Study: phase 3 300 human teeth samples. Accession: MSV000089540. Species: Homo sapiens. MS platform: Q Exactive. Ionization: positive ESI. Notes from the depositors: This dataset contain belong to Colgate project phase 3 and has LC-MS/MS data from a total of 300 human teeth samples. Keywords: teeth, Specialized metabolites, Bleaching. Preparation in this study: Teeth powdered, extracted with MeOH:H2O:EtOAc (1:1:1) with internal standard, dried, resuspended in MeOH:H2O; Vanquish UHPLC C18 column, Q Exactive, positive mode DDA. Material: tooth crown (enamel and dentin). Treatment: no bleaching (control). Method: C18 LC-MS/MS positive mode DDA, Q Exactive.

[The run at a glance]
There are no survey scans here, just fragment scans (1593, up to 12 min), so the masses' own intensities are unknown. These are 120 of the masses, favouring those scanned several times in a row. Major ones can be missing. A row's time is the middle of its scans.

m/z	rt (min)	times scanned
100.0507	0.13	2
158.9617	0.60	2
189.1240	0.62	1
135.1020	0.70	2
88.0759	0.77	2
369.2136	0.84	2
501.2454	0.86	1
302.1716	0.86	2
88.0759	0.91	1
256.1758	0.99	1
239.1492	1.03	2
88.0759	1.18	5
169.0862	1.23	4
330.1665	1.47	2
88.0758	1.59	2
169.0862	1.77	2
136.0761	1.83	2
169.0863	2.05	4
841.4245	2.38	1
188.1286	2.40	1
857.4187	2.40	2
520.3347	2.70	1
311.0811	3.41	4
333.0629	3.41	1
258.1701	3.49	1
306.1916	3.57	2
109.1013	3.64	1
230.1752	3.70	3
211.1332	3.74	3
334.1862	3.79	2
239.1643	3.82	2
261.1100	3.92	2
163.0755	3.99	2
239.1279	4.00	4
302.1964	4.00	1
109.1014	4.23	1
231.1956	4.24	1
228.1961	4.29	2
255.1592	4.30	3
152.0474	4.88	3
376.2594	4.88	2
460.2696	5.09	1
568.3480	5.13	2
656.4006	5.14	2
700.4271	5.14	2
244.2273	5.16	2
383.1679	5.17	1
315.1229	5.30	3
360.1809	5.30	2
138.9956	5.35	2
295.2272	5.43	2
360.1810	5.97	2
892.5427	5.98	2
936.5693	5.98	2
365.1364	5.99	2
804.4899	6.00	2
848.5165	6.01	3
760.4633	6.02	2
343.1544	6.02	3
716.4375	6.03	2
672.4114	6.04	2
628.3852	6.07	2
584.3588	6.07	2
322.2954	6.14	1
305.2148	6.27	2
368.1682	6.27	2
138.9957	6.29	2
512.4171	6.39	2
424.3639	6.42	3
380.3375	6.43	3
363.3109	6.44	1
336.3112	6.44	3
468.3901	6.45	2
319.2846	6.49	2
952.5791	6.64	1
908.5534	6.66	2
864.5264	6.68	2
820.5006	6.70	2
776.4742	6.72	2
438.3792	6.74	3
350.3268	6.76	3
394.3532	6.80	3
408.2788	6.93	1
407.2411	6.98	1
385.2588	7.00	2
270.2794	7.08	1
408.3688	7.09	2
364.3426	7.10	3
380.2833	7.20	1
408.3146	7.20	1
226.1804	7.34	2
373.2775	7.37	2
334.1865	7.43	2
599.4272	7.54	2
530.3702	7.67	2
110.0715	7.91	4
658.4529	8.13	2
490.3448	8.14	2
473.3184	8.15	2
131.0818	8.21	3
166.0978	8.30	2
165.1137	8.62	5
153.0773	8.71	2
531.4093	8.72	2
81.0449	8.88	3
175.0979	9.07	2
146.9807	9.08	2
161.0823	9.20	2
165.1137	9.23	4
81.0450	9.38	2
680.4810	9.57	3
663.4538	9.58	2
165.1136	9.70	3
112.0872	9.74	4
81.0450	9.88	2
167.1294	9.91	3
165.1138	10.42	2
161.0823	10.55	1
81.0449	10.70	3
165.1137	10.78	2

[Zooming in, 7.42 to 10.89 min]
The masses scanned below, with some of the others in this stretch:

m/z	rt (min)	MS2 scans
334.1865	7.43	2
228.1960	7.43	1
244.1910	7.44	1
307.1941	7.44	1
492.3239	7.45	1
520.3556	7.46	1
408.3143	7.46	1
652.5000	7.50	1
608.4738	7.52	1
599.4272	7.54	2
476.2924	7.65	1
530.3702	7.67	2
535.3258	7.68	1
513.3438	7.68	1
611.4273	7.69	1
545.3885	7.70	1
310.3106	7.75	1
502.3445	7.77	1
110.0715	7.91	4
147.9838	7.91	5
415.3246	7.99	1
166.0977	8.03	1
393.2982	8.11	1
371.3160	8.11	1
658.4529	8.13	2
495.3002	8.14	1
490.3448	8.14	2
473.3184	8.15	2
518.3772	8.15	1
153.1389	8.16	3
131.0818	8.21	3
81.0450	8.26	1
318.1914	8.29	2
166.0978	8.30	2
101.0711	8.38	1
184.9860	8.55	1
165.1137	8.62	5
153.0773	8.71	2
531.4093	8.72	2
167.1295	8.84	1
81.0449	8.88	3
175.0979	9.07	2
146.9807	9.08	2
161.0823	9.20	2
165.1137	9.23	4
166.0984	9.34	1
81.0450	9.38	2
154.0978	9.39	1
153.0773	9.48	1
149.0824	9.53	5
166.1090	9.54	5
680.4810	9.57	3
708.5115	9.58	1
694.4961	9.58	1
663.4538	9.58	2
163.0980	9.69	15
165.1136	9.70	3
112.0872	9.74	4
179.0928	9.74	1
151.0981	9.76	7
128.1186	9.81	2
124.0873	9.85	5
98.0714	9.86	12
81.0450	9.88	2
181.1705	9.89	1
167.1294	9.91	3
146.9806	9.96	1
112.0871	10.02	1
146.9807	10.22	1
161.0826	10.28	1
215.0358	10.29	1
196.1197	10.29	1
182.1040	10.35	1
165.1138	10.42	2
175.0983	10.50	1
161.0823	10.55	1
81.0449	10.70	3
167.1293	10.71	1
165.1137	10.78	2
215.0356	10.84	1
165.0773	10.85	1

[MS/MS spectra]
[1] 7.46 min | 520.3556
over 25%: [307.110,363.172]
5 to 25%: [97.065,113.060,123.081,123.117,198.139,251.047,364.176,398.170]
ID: Small ions: 123.117 C9H15+, 123.081 C8H11O+, 113.060 C6H9O2+, 97.065 C6H9O+. Ranked ion formulas (unconfirmed): C30H51NO4P+ 0.34. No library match.

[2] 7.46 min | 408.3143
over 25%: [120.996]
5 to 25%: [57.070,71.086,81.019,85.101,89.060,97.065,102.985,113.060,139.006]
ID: C21H46NO4S+; most likely C21H42O4S as [M+NH4]+. No structure assigned.
Peak assignments: 139.006 C3H7O4S+; 120.996 C3H5O3S+; 113.060 C6H9O2+; 102.985 C3H3O2S+; 97.065 C6H9O+; 85.101 C6H13+; 71.086 C5H11+; 57.070 C4H9+

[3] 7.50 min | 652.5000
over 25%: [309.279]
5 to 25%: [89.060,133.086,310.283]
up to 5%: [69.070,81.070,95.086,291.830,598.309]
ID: [M+NH4]+ of C34H66O10; a weak lead is CCCCCCCCC=CCCCCCCCC(=O)OCCOCCOCCOCCOCCOCCOCCOCCO or something close to it.
Peak assignments: 309.279 C20H37O2+

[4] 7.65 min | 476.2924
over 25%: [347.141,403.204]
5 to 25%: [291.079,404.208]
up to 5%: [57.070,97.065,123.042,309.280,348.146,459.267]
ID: Ranked ion formulas (unconfirmed): C27H43NO4P+ 0.82. Under C27H43NO4P+: assigned ions: 403.204 C23H32O4P+, 347.141 C19H24O4P+, 291.079 C15H16O4P+. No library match.

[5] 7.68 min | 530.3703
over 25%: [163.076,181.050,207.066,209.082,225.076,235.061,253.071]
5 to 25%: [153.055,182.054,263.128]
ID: C28H52NO8+; most likely C28H48O8 as [M+NH4]+. No structure assigned. A better scan would help confirm this.
Peak assignments: 263.128 C15H19O4+; 253.071 C12H13O6+; 235.061 C12H11O5+; 225.076 C11H13O5+; 209.082 C11H13O4+; 207.066 C11H11O4+; 181.050 C9H9O4+; 163.076 C10H11O2+; 153.055 C8H9O3+

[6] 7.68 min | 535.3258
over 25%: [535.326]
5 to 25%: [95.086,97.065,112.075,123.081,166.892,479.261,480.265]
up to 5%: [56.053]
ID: Appears at about the same time as scan 5, and the two masses fit one molecule, C28H48O8, as [M+NH4]+ there and [M+Na]+ here. The ion is then C28H48NaO8+.
Peak assignments: 535.326 precursor; 479.261 C24H40NaO8+ (C4H8 lost); 123.081 C8H11O+; 97.065 C6H9O+; 95.086 C7H11+

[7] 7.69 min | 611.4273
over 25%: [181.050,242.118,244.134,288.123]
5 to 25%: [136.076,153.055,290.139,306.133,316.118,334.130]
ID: Small ions: 153.055 C8H9O3+, 136.076 C8H10NO+. Formula: undetermined. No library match.

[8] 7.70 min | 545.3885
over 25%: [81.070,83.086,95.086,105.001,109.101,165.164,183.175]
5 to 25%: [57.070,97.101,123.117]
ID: Small ions: 165.164 C12H21+, 123.117 C9H15+, 109.101 C8H13+, 97.101 C7H13+, 95.086 C7H11+, 83.086 C6H11+, 81.070 C6H9+, 57.070 C4H9+. Ranked ion formulas (unconfirmed): C30H57O6S+ 0.23. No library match.

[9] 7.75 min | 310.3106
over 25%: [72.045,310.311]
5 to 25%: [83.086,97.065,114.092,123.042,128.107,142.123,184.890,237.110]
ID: C20H40NO+; most likely C20H39NO as [M+H]+. No structure assigned. A better scan would help confirm this.
Peak assignments: 310.311 precursor; 142.123 C8H16NO+; 128.107 C7H14NO+; 114.092 C6H12NO+; 97.065 C6H9O+; 83.086 C6H11+; 72.045 C3H6NO+

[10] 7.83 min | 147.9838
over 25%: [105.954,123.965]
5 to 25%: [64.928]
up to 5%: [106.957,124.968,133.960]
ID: Likely inorganic or metal-containing ion.

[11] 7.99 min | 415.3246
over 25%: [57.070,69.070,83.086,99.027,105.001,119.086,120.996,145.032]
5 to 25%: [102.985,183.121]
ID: Small ions: 119.086 C9H11+, 83.086 C6H11+, 69.070 C5H9+, 57.070 C4H9+. Ranked ion formulas (unconfirmed): C24H47O3S+ 0.49. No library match.

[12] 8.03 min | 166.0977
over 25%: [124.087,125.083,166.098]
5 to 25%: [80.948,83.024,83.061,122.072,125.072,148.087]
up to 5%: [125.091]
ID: C8H12N3O+; most likely C8H11N3O as [M+H]+. No structure assigned.
Ranked candidates for C8H11N3O [M+H]+: N-(2,5-dimethylpyrimidin-4-yl)acetamide, CC(=O)Nc1nc(C)ncc1C (in silico), p=0.09; CC(=O)Nc1cnc(C)nc1C (in silico), p=0.04; CC(=O)Nc1nc(C)cnc1C (in silico), p=0.04; other, p=0.83
Peak assignments: 166.098 precursor; 148.087 C8H10N3+ (H2O lost); 125.072 C6H9N2O+ (C2H3N lost); 124.087 C6H10N3+ (C2H2O lost); 122.072 C6H8N3+ (C2H4O lost); 83.061 C4H7N2+ (C4H5NO lost); 83.024 C3H3N2O+ (C5H9N lost)

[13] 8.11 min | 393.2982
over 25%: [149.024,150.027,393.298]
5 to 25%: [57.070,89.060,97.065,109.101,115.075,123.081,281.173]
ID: Composition C22H42NaO4+; not identified further.

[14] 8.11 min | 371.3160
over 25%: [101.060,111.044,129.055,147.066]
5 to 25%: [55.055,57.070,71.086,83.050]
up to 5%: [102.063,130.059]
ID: Di(2-ethylhexyl) adipate, C22H42O4, [M+H]+, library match (level 2). SMILES CCCCC(CC)COC(=O)CCCCC(=O)OCC(CC)CCCC.
Peak assignments: 147.066 C6H11O4+; 129.055 C6H9O3+; 111.044 C6H7O2+; 101.060 C5H9O2+; 83.050 C5H7O+; 71.086 C5H11+; 57.070 C4H9+ (piece *CCCC); 55.055 C4H7+

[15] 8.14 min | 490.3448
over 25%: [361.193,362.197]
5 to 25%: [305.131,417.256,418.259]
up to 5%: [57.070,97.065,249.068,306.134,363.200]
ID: Tentative composition C29H49NO3P+.
Ranked candidates for C29H45O3P [M+NH4]+: CC(C)(C)c1ccc(OP(C)(=O)Oc2ccc(C(C)(C)C)cc2C(C)(C)C)c(C(C)(C)C)c1, p=0.24; bis(2,4-ditert-butylphenyl) methyl phosphite, COP(Oc1ccc(C(C)(C)C)cc1C(C)(C)C)Oc1ccc(C(C)(C)C)cc1C(C)(C)C, p=0.07; other, p=0.69
Peak assignments: 417.256 C25H38O3P+ (C4H11N lost); 361.193 C21H30O3P+; 305.131 C17H22O3P+

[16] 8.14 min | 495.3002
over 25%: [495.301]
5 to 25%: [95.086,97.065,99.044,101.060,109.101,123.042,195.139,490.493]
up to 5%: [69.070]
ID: Tentative composition C29H45NaO3P+. This ion alone may not settle the call.

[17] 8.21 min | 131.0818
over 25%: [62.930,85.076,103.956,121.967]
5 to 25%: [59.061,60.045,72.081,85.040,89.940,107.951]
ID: C5H11N2O2+; most likely C5H10N2O2 as [M+H]+. No structure assigned. Some main peaks are unassigned, so the spectrum may be mixed.

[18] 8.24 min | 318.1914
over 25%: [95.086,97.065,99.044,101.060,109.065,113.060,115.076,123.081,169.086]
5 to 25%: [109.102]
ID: C15H28NO6+; most likely C15H24O6 as [M+NH4]+. No structure assigned.
Ranked candidates for C15H24O6 [M+NH4]+: CC=COC1C(C2COC(C)(C)O2)OC2OC(C)(C)OC21, p=0.11; other, p=0.89
Peak assignments: 169.086 C9H13O3+; 123.081 C8H11O+; 115.076 C6H11O2+; 113.060 C6H9O2+; 109.102 C8H13+; 109.065 C7H9O+; 101.060 C5H9O2+; 99.044 C5H7O2+; 97.065 C6H9O+; 95.086 C7H11+

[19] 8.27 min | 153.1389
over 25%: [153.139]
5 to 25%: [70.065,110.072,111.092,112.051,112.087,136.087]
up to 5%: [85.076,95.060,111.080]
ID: Composition C9H17N2+; not identified further.

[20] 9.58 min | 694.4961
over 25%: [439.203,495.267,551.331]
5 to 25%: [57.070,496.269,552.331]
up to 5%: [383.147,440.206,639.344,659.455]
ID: Small ions: 57.070 C4H9+. Ranked ion formulas (unconfirmed): C43H69NO4P+ 0.12. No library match.

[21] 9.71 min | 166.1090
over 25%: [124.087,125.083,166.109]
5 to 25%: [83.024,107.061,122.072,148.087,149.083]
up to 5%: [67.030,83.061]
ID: Composition C7H12N5+; not identified further.
Peak assignments: 166.109 precursor; 149.083 C7H9N4+ (NH3 lost); 125.083 C5H9N4+ (C2H3N lost); 124.087 C6H10N3+ (CH2N2 lost); 122.072 C6H8N3+ (CH4N2 lost); 107.061 C6H7N2+ (CH5N3 lost); 83.061 C4H7N2+ (C3H5N3 lost); 67.030 C3H3N2+ (C4H9N3 lost)

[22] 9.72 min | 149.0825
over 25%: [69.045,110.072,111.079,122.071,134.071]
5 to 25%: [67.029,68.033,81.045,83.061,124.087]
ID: Tentative composition C7H9N4+.
Peak assignments: 122.071 C6H8N3+ (HCN lost); 110.072 C5H8N3+ (C2HN lost); 83.061 C4H7N2+ (C3H2N2 lost); 81.045 C4H5N2+ (C3H4N2 lost); 69.045 C3H5N2+ (C4H4N2 lost); 67.029 C3H3N2+ (C4H6N2 lost)

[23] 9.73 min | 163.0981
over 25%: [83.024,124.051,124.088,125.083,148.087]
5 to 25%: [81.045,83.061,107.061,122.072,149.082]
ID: Composition C8H11N4+; not identified further.
Peak assignments: 149.082 C7H9N4+ (CH2 lost); 125.083 C5H9N4+ (C3H2 lost); 124.088 C6H10N3+ (C2HN lost); 122.072 C6H8N3+ (C2H3N lost); 107.061 C6H7N2+ (C2H4N2 lost); 83.061 C4H7N2+ (C4H4N2 lost); 81.045 C4H5N2+ (C4H6N2 lost)

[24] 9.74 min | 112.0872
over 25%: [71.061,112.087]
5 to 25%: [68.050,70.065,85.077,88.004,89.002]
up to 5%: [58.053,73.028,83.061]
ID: Composition C5H10N3+; not identified further.
Peak assignments: 112.087 precursor; 85.077 C4H9N2+ (HCN lost); 83.061 C4H7N2+ (CH3N lost); 71.061 C3H7N2+ (C2H3N lost); 70.065 C4H8N+ (CH2N2 lost); 68.050 C4H6N+ (CH4N2 lost)

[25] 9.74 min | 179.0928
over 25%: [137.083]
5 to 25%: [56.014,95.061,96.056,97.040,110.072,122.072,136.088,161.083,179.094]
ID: Composition C8H11N4O+; not identified further.
Peak assignments: 179.094 precursor; 161.083 C8H9N4+ (H2O lost); 137.083 C6H9N4+ (C2H2O lost); 136.088 C7H10N3+ (HNCO lost); 122.072 C6H8N3+ (C2H3NO lost); 110.072 C5H8N3+ (C3H3NO lost); 97.040 C4H5N2O+ (C4H6N2 lost); 96.056 C4H6N3+ (C4H5NO lost); 95.061 C5H7N2+ (C3H4N2O lost); 56.014 C2H2NO+

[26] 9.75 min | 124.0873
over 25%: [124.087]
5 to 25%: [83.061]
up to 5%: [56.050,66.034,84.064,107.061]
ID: Composition C6H10N3+; not identified further.
Peak assignments: 124.087 precursor; 107.061 C6H7N2+ (NH3 lost); 83.061 C4H7N2+ (C2H3N lost); 66.034 C4H4N+ (C2H6N2 lost); 56.050 C3H6N+ (C3H4N2 lost)

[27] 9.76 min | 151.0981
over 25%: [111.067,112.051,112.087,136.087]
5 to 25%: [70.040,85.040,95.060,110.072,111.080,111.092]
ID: Composition C7H11N4+; not identified further.
Peak assignments: 112.087 C5H10N3+ (C2HN lost); 111.092 C6H11N2+ (CN2 lost); 111.067 C4H7N4+ (C3H4 lost); 110.072 C5H8N3+ (C2H3N lost); 95.060 C5H7N2+ (C2H4N2 lost)

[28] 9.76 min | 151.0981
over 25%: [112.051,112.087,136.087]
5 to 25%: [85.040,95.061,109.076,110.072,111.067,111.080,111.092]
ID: Composition C7H11N4+; not identified further.
Peak assignments: 112.087 C5H10N3+ (C2HN lost); 111.092 C6H11N2+ (CN2 lost); 111.067 C4H7N4+ (C3H4 lost); 110.072 C5H8N3+ (C2H3N lost); 109.076 C6H9N2+ (CH2N2 lost); 95.061 C5H7N2+ (C2H4N2 lost)

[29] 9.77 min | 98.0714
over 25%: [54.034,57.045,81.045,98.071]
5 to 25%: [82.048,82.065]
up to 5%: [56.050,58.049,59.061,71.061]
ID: Composition C4H8N3+; not identified further.
Peak assignments: 98.071 precursor; 81.045 C4H5N2+ (NH3 lost); 57.045 C2H5N2+ (C2H3N lost); 54.034 C3H4N+ (CH4N2 lost)

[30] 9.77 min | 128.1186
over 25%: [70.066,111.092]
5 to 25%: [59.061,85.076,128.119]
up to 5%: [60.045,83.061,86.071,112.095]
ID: Composition C6H14N3+; not identified further.
Ranked candidates for C6H13N3 [M+H]+: 2-(2-methyl-4,5-dihydroimidazol-1-yl)ethanamine, CC1=NCCN1CCN, p=0.10; other, p=0.90
Peak assignments: 128.119 precursor; 111.092 C6H11N2+ (NH3 lost); 85.076 C4H9N2+ (C2H5N lost); 83.061 C4H7N2+ (C2H7N lost); 70.066 C4H8N+ (C2H6N2 lost); 59.061 C2H7N2+ (C4H7N lost)

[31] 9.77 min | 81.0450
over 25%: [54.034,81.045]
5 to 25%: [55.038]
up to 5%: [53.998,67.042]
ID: Composition C4H5N2+; not identified further. Possibly formed in the source.
Peak assignments: 81.045 precursor; 54.034 C3H4N+ (HCN lost)

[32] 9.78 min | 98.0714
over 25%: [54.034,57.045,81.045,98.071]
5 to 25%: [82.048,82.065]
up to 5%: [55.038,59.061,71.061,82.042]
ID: Composition C4H8N3+; not identified further.
Peak assignments: 98.071 precursor; 81.045 C4H5N2+ (NH3 lost); 57.045 C2H5N2+ (C2H3N lost); 54.034 C3H4N+ (CH4N2 lost)

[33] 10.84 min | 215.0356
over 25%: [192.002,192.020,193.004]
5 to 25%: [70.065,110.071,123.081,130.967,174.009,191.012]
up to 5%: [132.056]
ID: Likely iron adduct ion: FeC6H13N3O2+.

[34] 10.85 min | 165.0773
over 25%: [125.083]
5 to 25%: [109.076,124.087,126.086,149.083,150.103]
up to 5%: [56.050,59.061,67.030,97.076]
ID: C7H9N4O+; most likely C7H8N4O as [M+H]+. No structure assigned.
Peak assignments: 109.076 C6H9N2+ (CN2O lost)

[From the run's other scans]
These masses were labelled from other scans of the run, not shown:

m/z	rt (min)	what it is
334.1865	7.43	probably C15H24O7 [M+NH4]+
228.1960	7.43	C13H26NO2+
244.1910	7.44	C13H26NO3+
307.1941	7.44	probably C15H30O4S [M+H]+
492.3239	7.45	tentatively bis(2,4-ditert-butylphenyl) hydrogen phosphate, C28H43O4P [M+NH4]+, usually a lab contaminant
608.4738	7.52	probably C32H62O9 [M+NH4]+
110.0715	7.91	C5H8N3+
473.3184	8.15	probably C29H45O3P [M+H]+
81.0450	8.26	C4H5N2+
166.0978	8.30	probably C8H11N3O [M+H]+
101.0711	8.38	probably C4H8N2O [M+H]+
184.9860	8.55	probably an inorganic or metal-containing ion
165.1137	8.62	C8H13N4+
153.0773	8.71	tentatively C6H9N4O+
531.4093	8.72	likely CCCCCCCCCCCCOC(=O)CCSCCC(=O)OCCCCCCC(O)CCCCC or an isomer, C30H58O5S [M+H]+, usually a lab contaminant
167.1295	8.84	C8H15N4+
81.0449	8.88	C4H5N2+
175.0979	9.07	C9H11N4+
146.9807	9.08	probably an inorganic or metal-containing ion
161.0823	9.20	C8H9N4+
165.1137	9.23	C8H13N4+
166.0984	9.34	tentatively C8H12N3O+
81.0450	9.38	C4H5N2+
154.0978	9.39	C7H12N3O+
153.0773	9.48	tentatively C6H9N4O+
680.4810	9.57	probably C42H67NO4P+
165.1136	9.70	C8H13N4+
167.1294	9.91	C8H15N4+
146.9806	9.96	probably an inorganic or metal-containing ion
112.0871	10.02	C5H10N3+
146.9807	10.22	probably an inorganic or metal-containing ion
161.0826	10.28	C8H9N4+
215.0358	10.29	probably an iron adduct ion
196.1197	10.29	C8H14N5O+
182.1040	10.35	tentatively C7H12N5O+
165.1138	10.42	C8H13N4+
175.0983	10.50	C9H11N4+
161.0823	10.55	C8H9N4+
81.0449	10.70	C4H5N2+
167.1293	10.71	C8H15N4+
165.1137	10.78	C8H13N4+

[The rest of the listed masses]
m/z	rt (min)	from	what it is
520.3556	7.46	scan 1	unlabelled
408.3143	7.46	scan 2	probably C21H42O4S [M+NH4]+
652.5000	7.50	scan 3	tentatively CCCCCCCCC=CCCCCCCCC(=O)OCCOCCOCCOCCOCCOCCOCCOCCO or an isomer, C34H66O10 [M+NH4]+, usually a lab contaminant
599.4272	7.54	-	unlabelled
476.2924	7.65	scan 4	unlabelled
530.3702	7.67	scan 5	probably C28H48O8 [M+NH4]+
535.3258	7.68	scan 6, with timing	probably [M+Na]+ of the molecule that gives 530.3702 (C28H48O8)
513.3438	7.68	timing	probably [M+H]+ of the molecule that gives 530.3702 (C28H48O8)
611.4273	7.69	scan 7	unlabelled
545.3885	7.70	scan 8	unlabelled
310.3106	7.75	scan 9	probably C20H39NO [M+H]+
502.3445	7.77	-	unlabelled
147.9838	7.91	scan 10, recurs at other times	probably an inorganic or metal-containing ion (perhaps background, or a peak's tail)
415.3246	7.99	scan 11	unlabelled
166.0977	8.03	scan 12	probably C8H11N3O [M+H]+
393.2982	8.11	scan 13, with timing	probably [M+Na]+ of the molecule that gives 371.3160 (putatively Di(2-ethylhexyl) adipate), usually a lab contaminant
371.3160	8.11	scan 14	putatively Di(2-ethylhexyl) adipate, C22H42O4 [M+H]+, usually a lab contaminant
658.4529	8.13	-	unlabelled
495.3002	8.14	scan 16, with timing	probably [M+Na]+ of the molecule that gives 473.3184 (C29H45O3P)
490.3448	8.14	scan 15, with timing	probably [M+NH4]+ of the molecule that gives 473.3184 (C29H45O3P)
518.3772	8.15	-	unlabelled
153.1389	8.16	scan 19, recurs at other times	probably C9H17N2+ (perhaps background, or a peak's tail)
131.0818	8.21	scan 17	probably C5H10N2O2 [M+H]+ (the spectrum may be mixed)
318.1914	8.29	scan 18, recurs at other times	probably C15H24O6 [M+NH4]+ (perhaps background, or a peak's tail)
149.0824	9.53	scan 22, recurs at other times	tentatively C7H9N4+ (perhaps background, or a peak's tail)
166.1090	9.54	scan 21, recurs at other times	C7H12N5+ (perhaps background, or a peak's tail)
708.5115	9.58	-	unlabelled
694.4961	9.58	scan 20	unlabelled
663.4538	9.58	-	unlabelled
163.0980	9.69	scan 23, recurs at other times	C8H11N4+ (perhaps background, or a peak's tail)
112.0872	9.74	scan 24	C5H10N3+
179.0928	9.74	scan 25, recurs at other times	C8H11N4O+ (perhaps background, or a peak's tail)
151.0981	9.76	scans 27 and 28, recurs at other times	C7H11N4+ (perhaps background, or a peak's tail)
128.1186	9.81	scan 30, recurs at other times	C6H14N3+ (perhaps background, or a peak's tail)
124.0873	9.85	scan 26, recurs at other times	C6H10N3+ (perhaps background, or a peak's tail)
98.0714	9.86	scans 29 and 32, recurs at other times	C4H8N3+ (perhaps background, or a peak's tail)
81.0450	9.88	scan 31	C4H5N2+
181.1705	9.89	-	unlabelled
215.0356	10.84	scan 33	probably an iron adduct ion
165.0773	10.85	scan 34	probably C7H8N4O [M+H]+

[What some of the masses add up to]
- At 7.67 min, 3 masses probably come from one molecule, C28H48O8: 530.3702 [M+NH4]+, 513.3438 [M+H]+ and 535.3258 [M+Na]+.
- At 8.11 min, 2 masses probably come from one molecule, putatively Di(2-ethylhexyl) adipate (C22H42O4), usually a lab contaminant: 371.3160 [M+H]+ and 393.2982 [M+Na]+.
- At 8.15 min, 3 masses probably come from one molecule, C29H45O3P: 473.3184 [M+H]+, 495.3002 [M+Na]+ and 490.3448 [M+NH4]+.